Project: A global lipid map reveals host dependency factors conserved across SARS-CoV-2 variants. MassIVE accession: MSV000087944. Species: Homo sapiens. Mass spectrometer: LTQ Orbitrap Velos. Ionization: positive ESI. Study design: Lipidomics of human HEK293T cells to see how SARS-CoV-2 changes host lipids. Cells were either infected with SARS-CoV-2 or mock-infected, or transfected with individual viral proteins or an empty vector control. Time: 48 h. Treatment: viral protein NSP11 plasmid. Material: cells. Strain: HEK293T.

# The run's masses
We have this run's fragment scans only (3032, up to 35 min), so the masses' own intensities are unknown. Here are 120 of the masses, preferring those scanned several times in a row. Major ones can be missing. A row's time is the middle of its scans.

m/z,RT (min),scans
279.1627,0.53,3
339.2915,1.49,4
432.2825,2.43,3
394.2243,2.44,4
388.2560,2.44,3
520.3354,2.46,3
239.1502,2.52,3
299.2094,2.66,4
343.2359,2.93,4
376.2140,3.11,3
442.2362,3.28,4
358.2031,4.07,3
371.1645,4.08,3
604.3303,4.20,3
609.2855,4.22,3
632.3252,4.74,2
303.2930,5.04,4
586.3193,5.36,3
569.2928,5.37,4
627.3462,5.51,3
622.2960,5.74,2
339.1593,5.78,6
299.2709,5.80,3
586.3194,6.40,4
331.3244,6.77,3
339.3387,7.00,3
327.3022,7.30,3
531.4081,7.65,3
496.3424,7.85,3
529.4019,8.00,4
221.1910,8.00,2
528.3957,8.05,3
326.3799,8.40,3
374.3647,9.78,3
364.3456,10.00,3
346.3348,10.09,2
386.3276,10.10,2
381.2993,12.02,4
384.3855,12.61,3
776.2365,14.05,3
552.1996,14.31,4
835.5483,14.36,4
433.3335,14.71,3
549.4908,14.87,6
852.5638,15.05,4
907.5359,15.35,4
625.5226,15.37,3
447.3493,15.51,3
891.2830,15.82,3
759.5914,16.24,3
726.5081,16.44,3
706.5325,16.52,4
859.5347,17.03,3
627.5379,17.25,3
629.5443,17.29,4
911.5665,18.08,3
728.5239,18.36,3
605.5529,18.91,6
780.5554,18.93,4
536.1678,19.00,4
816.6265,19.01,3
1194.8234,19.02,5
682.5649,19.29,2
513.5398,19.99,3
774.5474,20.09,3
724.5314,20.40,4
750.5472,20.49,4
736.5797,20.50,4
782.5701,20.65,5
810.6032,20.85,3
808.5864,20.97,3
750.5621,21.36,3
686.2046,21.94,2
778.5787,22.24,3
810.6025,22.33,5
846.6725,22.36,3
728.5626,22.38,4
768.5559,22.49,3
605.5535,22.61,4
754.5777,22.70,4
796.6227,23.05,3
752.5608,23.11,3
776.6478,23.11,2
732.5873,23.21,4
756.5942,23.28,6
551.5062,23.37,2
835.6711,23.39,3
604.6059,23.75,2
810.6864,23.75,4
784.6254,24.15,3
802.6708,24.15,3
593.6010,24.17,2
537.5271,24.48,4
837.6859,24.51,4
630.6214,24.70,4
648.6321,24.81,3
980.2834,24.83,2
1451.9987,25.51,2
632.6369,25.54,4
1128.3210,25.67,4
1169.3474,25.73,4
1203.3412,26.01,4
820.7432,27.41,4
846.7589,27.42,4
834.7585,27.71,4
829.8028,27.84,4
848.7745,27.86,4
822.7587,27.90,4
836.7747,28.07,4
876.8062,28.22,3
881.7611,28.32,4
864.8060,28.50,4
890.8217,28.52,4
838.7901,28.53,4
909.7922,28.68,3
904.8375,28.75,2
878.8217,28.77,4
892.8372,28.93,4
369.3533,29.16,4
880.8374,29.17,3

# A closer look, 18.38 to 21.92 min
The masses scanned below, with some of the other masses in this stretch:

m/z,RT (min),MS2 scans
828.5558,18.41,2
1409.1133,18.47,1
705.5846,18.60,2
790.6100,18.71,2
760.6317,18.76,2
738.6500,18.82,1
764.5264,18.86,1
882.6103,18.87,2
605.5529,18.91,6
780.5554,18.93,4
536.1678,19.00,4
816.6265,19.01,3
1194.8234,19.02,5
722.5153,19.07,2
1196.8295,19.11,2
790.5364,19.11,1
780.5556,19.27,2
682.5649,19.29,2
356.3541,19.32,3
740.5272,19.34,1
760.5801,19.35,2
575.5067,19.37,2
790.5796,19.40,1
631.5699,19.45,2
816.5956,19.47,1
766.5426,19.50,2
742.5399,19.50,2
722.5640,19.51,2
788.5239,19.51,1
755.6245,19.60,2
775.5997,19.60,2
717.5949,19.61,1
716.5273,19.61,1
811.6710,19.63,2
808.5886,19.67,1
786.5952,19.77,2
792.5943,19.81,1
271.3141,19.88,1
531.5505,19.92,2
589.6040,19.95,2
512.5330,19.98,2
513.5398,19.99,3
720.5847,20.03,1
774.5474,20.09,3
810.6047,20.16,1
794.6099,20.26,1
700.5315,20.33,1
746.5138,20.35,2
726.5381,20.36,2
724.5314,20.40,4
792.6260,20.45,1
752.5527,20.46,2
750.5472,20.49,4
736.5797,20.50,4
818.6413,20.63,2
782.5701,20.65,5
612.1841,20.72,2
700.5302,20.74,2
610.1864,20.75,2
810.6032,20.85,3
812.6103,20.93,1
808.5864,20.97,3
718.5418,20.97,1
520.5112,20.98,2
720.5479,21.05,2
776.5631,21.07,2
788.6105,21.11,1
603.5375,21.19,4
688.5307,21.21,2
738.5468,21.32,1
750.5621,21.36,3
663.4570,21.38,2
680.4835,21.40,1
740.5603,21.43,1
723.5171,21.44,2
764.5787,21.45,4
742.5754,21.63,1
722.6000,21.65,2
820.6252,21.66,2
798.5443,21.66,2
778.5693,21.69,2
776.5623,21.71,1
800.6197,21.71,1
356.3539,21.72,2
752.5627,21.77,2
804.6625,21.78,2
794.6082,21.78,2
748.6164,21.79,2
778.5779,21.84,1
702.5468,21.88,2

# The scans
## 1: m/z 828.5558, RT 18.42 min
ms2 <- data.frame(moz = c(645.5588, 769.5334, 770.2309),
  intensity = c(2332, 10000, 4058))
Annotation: Composition C46H80NNaO8P+; not identified further. This scan alone may not settle the call.

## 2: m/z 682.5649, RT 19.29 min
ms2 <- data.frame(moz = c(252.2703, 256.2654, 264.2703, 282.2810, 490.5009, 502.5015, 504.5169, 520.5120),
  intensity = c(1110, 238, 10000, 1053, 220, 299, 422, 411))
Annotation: Probably HexCer 34:1;O2, C40H77NO8, as [M+H-H2O]+. (p = 0.81).
Peak formulas, by exact mass:
252.2703 = C17H34N+
264.2703 = C18H34N+
282.2810 = C18H36NO+
504.5169 = C34H66NO+ (C6H10O6 lost)
520.5120 = C34H66NO2+ (C6H10O5 lost)

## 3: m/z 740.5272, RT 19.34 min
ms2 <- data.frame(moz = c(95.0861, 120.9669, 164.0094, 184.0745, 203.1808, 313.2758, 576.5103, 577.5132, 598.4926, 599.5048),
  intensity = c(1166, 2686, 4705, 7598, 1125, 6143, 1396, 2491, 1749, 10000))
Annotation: Composition C41H75NO8P+; not identified further.

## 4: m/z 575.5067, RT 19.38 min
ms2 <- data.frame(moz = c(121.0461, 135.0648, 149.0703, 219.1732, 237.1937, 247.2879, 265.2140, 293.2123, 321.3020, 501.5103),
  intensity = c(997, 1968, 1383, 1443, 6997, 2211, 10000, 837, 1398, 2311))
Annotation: Ion formula probably C37H67O4+. This scan alone may not settle the call.

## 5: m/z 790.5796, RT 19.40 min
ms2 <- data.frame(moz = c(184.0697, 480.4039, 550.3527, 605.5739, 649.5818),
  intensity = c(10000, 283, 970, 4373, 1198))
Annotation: Ion formula probably C46H81NO7P+. This scan alone may not settle the call.

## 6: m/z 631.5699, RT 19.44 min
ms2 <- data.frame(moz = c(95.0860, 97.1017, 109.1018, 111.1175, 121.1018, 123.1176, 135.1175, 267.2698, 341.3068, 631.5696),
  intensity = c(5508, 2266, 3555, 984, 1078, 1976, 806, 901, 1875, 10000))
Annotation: Ion C41H75O4+, likely [M+H-H2O]+ of C41H76O5; structure open. (p = 0.90). Likely class: Glycerolipids.
Peak formulas, by exact mass:
95.0860 = C7H11+
97.1017 = C7H13+
109.1018 = C8H13+
111.1175 = C8H15+
121.1018 = C9H13+
123.1176 = C9H15+
135.1175 = C10H15+
267.2698 = C18H35O+
341.3068 = C21H41O3+
631.5696 = precursor

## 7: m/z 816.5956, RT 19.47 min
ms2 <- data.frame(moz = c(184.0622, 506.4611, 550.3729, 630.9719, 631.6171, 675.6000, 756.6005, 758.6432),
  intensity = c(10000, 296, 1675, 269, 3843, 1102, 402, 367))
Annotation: Ion formula probably C48H83NO7P+. This scan alone may not settle the call. (p = 0.71).
Peak formulas, by exact mass:
184.0622 = C8H10NO4+
675.6000 = C46H77NO2+•

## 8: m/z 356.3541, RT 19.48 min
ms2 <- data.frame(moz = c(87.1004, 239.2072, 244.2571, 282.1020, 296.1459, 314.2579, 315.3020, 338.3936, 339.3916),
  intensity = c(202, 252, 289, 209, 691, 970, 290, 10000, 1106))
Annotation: Ion formula probably C22H46NO2+. Much of the strong signal is not assigned to this ion.

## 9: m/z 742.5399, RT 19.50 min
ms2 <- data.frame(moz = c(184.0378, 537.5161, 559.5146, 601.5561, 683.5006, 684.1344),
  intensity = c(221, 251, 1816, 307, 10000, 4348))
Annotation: Probably PC 31:0, C39H78NO8P, as [M+Na]+. This scan alone may not settle the call. (p = 0.76).
Peak formulas, by exact mass:
683.5006 = C37H73NaO7P+ (C2H5NO lost)

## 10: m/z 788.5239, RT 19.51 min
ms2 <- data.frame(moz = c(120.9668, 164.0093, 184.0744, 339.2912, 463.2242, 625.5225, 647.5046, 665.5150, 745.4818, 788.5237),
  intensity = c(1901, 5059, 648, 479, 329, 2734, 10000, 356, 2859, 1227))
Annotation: Ion formula probably C43H76NNaO8P+. (p = 0.84). Likely class: Glycerophospholipids.
Peak formulas, by exact mass:
164.0093 = C2H8NNaO4P+
339.2912 = C21H39O3+
625.5225 = C41H69O4+ (C2H7NNaO4P lost)
647.5046 = C41H68NaO4+ (C2H8NO4P lost)
745.4818 = C41H71NaO8P+ (C2H5N lost)
788.5237 = precursor

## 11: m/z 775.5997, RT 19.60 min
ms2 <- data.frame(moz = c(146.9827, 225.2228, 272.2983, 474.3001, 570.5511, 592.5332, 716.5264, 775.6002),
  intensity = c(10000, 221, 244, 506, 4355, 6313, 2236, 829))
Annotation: Ion formula probably C42H84N2O8P+. This scan alone may not settle the call. (p = 0.73).
Peak formulas, by exact mass:
474.3001 = C24H45NO6P+
570.5511 = C38H70N2O+•
592.5332 = C37H70NO4+ (C5H14NO4P lost)
716.5264 = C39H75NO8P+ (C3H9N lost)
775.6002 = precursor

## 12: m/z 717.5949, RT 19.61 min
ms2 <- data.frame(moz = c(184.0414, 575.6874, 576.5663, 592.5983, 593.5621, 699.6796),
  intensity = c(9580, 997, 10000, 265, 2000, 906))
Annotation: Tentatively the lipid PE-Cer 38:1;O2 (C40H81N2O6P, [M+H]+).

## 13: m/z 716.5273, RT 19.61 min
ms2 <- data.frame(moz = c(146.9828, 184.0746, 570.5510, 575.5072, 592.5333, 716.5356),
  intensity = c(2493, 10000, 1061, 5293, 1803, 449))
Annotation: Composition C39H75NO8P+; not identified further. (p = 1.00). Likely class: Glycerophospholipids.
Peak formulas, by exact mass:
184.0746 = C5H15NO4P+
575.5072 = C37H67O4+ (C2H8NO4P lost)
592.5333 = C37H70NO4+ (C2H5O4P lost)

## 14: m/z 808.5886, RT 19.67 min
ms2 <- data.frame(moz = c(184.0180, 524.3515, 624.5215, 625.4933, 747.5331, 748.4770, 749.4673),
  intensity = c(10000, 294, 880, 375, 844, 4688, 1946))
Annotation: Ion formula probably C46H83NO8P+. This scan alone may not settle the call. Much of the strong signal is not assigned to this ion.

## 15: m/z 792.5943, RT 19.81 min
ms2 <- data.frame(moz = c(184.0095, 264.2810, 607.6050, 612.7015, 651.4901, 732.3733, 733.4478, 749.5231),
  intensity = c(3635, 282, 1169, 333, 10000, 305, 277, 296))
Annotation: Ion formula probably C46H83NO7P+. This scan alone may not settle the call. Much of the strong signal is not assigned to this ion.

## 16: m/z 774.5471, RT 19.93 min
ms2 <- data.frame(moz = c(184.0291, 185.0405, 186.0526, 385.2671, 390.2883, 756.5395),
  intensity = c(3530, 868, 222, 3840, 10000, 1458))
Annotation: Ion formula probably C45H77NO7P+.

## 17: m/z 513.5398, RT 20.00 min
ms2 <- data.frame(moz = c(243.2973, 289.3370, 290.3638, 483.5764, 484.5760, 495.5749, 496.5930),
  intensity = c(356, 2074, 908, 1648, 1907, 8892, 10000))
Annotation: Reads as inorganic or metal-containing ion. (p = 0.80)

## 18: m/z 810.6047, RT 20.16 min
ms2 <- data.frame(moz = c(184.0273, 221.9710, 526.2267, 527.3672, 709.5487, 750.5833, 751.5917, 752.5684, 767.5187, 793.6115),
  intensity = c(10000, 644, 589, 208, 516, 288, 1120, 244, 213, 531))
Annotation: Ion formula probably C46H85NO8P+. This scan alone may not settle the call.

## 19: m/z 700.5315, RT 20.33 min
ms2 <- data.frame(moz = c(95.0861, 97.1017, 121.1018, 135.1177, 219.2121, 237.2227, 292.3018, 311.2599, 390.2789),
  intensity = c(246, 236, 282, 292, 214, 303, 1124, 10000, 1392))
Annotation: Composition C39H75NO7P+; not identified further. (p = 1.00). Likely class: Glycerophospholipids.
Peak formulas, by exact mass:
292.3018 = C20H38N+
311.2599 = C19H35O3+
390.2789 = C20H41NO4P+

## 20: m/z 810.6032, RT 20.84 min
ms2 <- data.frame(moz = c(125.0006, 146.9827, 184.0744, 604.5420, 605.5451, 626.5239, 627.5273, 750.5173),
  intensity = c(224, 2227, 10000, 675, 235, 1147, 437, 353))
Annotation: Ion C46H85NO8P+, likely [M+H]+ of C46H84NO8P; structure open. (p = 0.99). Likely class: Glycerophospholipids.
Peak formulas, by exact mass:
184.0744 = C5H15NO4P+

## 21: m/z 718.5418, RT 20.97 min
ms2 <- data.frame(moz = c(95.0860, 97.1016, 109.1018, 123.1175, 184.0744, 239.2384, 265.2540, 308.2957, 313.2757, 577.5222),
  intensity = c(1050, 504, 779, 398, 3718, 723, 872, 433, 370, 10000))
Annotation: Composition C39H77NO8P+; not identified further. (p = 1.00). Likely class: Glycerophospholipids.
Peak formulas, by exact mass:
95.0860 = C7H11+
97.1016 = C7H13+
109.1018 = C8H13+
184.0744 = C5H15NO4P+
239.2384 = C16H31O+
265.2540 = C18H33O+
308.2957 = C20H38NO+
577.5222 = C37H69O4+ (C2H8NO4P lost)

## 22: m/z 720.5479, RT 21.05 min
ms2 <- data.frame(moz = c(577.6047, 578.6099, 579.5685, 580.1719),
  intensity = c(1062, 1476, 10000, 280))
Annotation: Ion formula probably C39H77NO8P+. The selected precursor is its M+2 isotope peak.

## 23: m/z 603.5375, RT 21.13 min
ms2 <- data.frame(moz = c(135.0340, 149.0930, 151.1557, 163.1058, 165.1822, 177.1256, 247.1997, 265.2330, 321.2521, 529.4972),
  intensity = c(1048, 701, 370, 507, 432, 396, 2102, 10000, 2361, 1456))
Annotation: Ion formula probably C39H71O4+. This scan alone may not settle the call. Much of the strong signal is not assigned to this ion.

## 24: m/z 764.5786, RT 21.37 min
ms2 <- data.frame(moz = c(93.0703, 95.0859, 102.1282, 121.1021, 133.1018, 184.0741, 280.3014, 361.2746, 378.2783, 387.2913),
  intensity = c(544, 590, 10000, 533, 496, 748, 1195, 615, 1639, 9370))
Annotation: By mass alone: 121.1021 C9H13+, 102.1282 C6H16N+, 95.0859 C7H11+, 93.0703 C7H9+.

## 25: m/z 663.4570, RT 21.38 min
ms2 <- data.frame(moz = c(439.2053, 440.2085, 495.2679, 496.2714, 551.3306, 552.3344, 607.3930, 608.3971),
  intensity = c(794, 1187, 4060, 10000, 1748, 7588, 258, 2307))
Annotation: [M+H]+ of C42H63O4P, probably Tris(2,4-di-tert-butylphenyl)phosphate, CC(C)(C)c1ccc(OP(=O)(Oc2ccc(C(C)(C)C)cc2C(C)(C)C)Oc2ccc(C(C)(C)C)cc2C(C)(C)C)c(C(C)(C)C)c1.

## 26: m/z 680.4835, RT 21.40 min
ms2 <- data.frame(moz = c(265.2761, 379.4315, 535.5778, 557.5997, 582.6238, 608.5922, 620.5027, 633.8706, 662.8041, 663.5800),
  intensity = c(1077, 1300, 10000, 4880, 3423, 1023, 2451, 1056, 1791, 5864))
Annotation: Composition C42H67NO4P+; not identified further. Another ion of the same compound would help confirm this. Much of the strong signal is not assigned to this ion.

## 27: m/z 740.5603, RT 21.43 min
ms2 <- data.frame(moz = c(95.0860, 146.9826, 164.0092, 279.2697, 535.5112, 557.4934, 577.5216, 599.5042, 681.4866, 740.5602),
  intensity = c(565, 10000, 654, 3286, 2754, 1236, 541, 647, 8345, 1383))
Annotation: Ion C40H80NNaO7P+, likely [M+Na]+ of C40H80NO7P; structure open. (p = 0.88). Likely class: Glycerophospholipids.
Peak formulas, by exact mass:
95.0860 = C7H11+
146.9826 = C2H5NaO4P+
164.0092 = C2H8NNaO4P+
279.2697 = C19H35O+
535.5112 = C35H67O3+
557.4934 = C35H66NaO3+ (C5H14NO4P lost)
681.4866 = C37H71NaO7P+ (C3H9N lost)
740.5602 = precursor

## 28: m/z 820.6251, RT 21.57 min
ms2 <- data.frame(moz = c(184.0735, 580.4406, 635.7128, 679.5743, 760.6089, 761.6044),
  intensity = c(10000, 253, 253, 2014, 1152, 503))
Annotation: Level 3: PC O-40:6 | C48H86NO7P | [M+H]+.
Peak formulas, by exact mass:
184.0735 = C5H15NO4P+

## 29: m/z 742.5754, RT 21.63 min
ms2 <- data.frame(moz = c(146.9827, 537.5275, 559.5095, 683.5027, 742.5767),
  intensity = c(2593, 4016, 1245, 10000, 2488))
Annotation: Ion formula probably C40H82NNaO7P+. (p = 0.70). Likely class: Glycerophospholipids. This scan alone may not settle the call.
Peak formulas, by exact mass:
146.9827 = C2H5NaO4P+
537.5275 = C35H69O3+
559.5095 = C35H68NaO3+ (C5H14NO4P lost)
683.5027 = C37H73NaO7P+ (C3H9N lost)
742.5767 = precursor

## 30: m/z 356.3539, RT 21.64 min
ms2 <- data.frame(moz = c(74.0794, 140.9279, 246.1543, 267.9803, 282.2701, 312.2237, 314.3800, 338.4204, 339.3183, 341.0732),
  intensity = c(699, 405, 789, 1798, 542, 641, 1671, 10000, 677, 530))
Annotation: Composition C22H46NO2+; not identified further. This scan alone may not settle the call. Much of the strong signal is not assigned to this ion.

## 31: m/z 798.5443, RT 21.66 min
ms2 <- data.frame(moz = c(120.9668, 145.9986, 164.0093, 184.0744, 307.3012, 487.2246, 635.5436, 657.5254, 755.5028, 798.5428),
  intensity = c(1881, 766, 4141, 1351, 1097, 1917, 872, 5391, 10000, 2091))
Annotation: Composition C45H78NNaO7P+; not identified further. (p = 0.92). Likely class: Glycerophospholipids.
Peak formulas, by exact mass:
145.9986 = C2H6NNaO3P+
164.0093 = C2H8NNaO4P+
307.3012 = C21H39O+
487.2246 = C25H37NaO6P+
635.5436 = C43H71O3+ (C2H7NNaO4P lost)
657.5254 = C43H70NaO3+ (C2H8NO4P lost)
755.5028 = C43H73NaO7P+ (C2H5N lost)
798.5428 = precursor

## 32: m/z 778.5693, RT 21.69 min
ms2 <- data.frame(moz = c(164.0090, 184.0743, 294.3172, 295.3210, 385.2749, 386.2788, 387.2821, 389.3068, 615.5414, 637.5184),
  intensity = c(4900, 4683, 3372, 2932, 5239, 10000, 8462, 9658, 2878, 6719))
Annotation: Not annotated.

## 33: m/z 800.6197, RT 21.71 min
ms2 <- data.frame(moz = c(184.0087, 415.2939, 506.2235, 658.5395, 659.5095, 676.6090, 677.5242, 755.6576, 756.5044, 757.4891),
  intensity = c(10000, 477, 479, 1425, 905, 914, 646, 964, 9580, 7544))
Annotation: Composition C45H87NO8P+; not identified further. This scan alone may not settle the call. Much of the strong signal is not assigned to this ion.

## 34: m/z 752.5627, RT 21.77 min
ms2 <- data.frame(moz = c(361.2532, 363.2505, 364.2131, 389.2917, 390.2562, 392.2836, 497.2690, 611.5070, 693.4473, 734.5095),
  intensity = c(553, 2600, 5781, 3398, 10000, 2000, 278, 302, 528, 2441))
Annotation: Probably PE 38:3, C43H80NO8P, as [M+H-H2O]+.

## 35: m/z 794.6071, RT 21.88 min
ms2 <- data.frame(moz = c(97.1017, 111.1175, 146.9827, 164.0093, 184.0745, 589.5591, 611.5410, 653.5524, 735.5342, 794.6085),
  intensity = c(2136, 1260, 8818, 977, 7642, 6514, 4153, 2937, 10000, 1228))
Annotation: Tentatively the lipid PC O-36:2 (C44H86NO7P, [M+Na]+). (p = 0.64).
Peak formulas, by exact mass:
97.1017 = C7H13+
111.1175 = C8H15+
146.9827 = C2H5NaO4P+
164.0093 = C2H8NNaO4P+
589.5591 = C39H73O3+
611.5410 = C39H72NaO3+ (C5H14NO4P lost)
735.5342 = C41H77NaO7P+ (C3H9N lost)
794.6085 = precursor

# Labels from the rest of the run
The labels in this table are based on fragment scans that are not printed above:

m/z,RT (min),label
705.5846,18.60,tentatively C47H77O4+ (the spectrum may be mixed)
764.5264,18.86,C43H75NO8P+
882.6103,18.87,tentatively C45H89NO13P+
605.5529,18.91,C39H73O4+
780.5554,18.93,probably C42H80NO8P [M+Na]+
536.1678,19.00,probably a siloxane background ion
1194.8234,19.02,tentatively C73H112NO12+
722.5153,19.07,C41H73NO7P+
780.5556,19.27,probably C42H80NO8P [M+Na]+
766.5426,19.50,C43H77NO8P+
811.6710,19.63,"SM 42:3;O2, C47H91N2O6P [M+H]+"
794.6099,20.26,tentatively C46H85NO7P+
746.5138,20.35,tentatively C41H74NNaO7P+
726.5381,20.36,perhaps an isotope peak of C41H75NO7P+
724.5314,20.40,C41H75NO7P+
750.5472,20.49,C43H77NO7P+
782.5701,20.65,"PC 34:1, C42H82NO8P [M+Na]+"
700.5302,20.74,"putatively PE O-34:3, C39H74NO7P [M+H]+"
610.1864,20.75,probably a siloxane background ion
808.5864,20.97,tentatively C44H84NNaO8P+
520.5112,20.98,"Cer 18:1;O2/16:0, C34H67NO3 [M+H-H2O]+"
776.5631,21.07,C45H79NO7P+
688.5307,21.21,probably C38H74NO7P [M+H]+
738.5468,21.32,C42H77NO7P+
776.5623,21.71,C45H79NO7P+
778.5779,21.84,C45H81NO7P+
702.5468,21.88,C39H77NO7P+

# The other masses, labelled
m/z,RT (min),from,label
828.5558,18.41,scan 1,probably C46H80NNaO8P+
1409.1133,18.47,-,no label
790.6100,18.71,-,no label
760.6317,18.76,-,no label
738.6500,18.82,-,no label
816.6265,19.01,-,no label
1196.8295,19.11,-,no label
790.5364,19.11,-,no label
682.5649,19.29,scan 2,"likely HexCer 34:1;O2, C40H77NO8 [M+H-H2O]+"
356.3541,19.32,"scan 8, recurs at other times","tentatively C22H46NO2+ (the spectrum may be mixed) (perhaps background, or a peak's tail)"
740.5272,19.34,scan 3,probably C41H75NO8P+
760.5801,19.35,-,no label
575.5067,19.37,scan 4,tentatively C37H67O4+
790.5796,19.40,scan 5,tentatively C46H81NO7P+
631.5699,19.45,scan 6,probably C41H76O5 [M+H-H2O]+
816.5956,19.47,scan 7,tentatively C48H83NO7P+
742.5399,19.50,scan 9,"likely PC 31:0, C39H78NO8P [M+Na]+"
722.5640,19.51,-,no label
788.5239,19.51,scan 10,tentatively C43H76NNaO8P+
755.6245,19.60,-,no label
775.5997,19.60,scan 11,tentatively C42H84N2O8P+
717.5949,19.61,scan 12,"tentatively PE-Cer 38:1;O2, C40H81N2O6P [M+H]+"
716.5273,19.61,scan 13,C39H75NO8P+
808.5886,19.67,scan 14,tentatively C46H83NO8P+ (the spectrum may be mixed)
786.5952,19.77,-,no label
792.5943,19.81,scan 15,tentatively C46H83NO7P+ (the spectrum may be mixed)
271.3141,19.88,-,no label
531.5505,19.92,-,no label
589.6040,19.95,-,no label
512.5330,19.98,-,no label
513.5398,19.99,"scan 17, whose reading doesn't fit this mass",no label
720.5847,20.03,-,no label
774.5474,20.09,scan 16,tentatively C45H77NO7P+
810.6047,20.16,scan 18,tentatively C46H85NO8P+
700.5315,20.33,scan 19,C39H75NO7P+
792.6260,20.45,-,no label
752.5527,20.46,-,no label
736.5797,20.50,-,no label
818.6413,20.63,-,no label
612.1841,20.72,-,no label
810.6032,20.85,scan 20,probably C46H84NO8P [M+H]+
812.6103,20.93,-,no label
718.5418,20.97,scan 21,C39H77NO8P+
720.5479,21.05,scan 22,perhaps an isotope peak of C39H77NO8P+
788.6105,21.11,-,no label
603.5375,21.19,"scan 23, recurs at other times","tentatively C39H71O4+ (the spectrum may be mixed) (perhaps background, or a peak's tail)"
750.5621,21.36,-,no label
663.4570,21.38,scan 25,"likely Tris(2,4-di-tert-butylphenyl)phosphate, C42H63O4P [M+H]+, usually a lab contaminant"
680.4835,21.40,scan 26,probably C42H67NO4P+ (the spectrum may be mixed)
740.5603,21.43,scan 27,probably C40H80NO7P [M+Na]+
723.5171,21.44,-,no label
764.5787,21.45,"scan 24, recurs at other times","no label (perhaps background, or a peak's tail)"
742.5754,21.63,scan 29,tentatively C40H82NNaO7P+
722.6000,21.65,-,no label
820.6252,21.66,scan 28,"PC O-40:6, C48H86NO7P [M+H]+"
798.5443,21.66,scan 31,C45H78NNaO7P+
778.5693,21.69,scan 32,no label
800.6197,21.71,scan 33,probably C45H87NO8P+ (the spectrum may be mixed)
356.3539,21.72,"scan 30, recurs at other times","probably C22H46NO2+ (the spectrum may be mixed) (perhaps background, or a peak's tail)"
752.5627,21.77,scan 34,"likely PE 38:3, C43H80NO8P [M+H-H2O]+"
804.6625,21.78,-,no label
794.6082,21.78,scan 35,"tentatively PC O-36:2, C44H86NO7P [M+Na]+"
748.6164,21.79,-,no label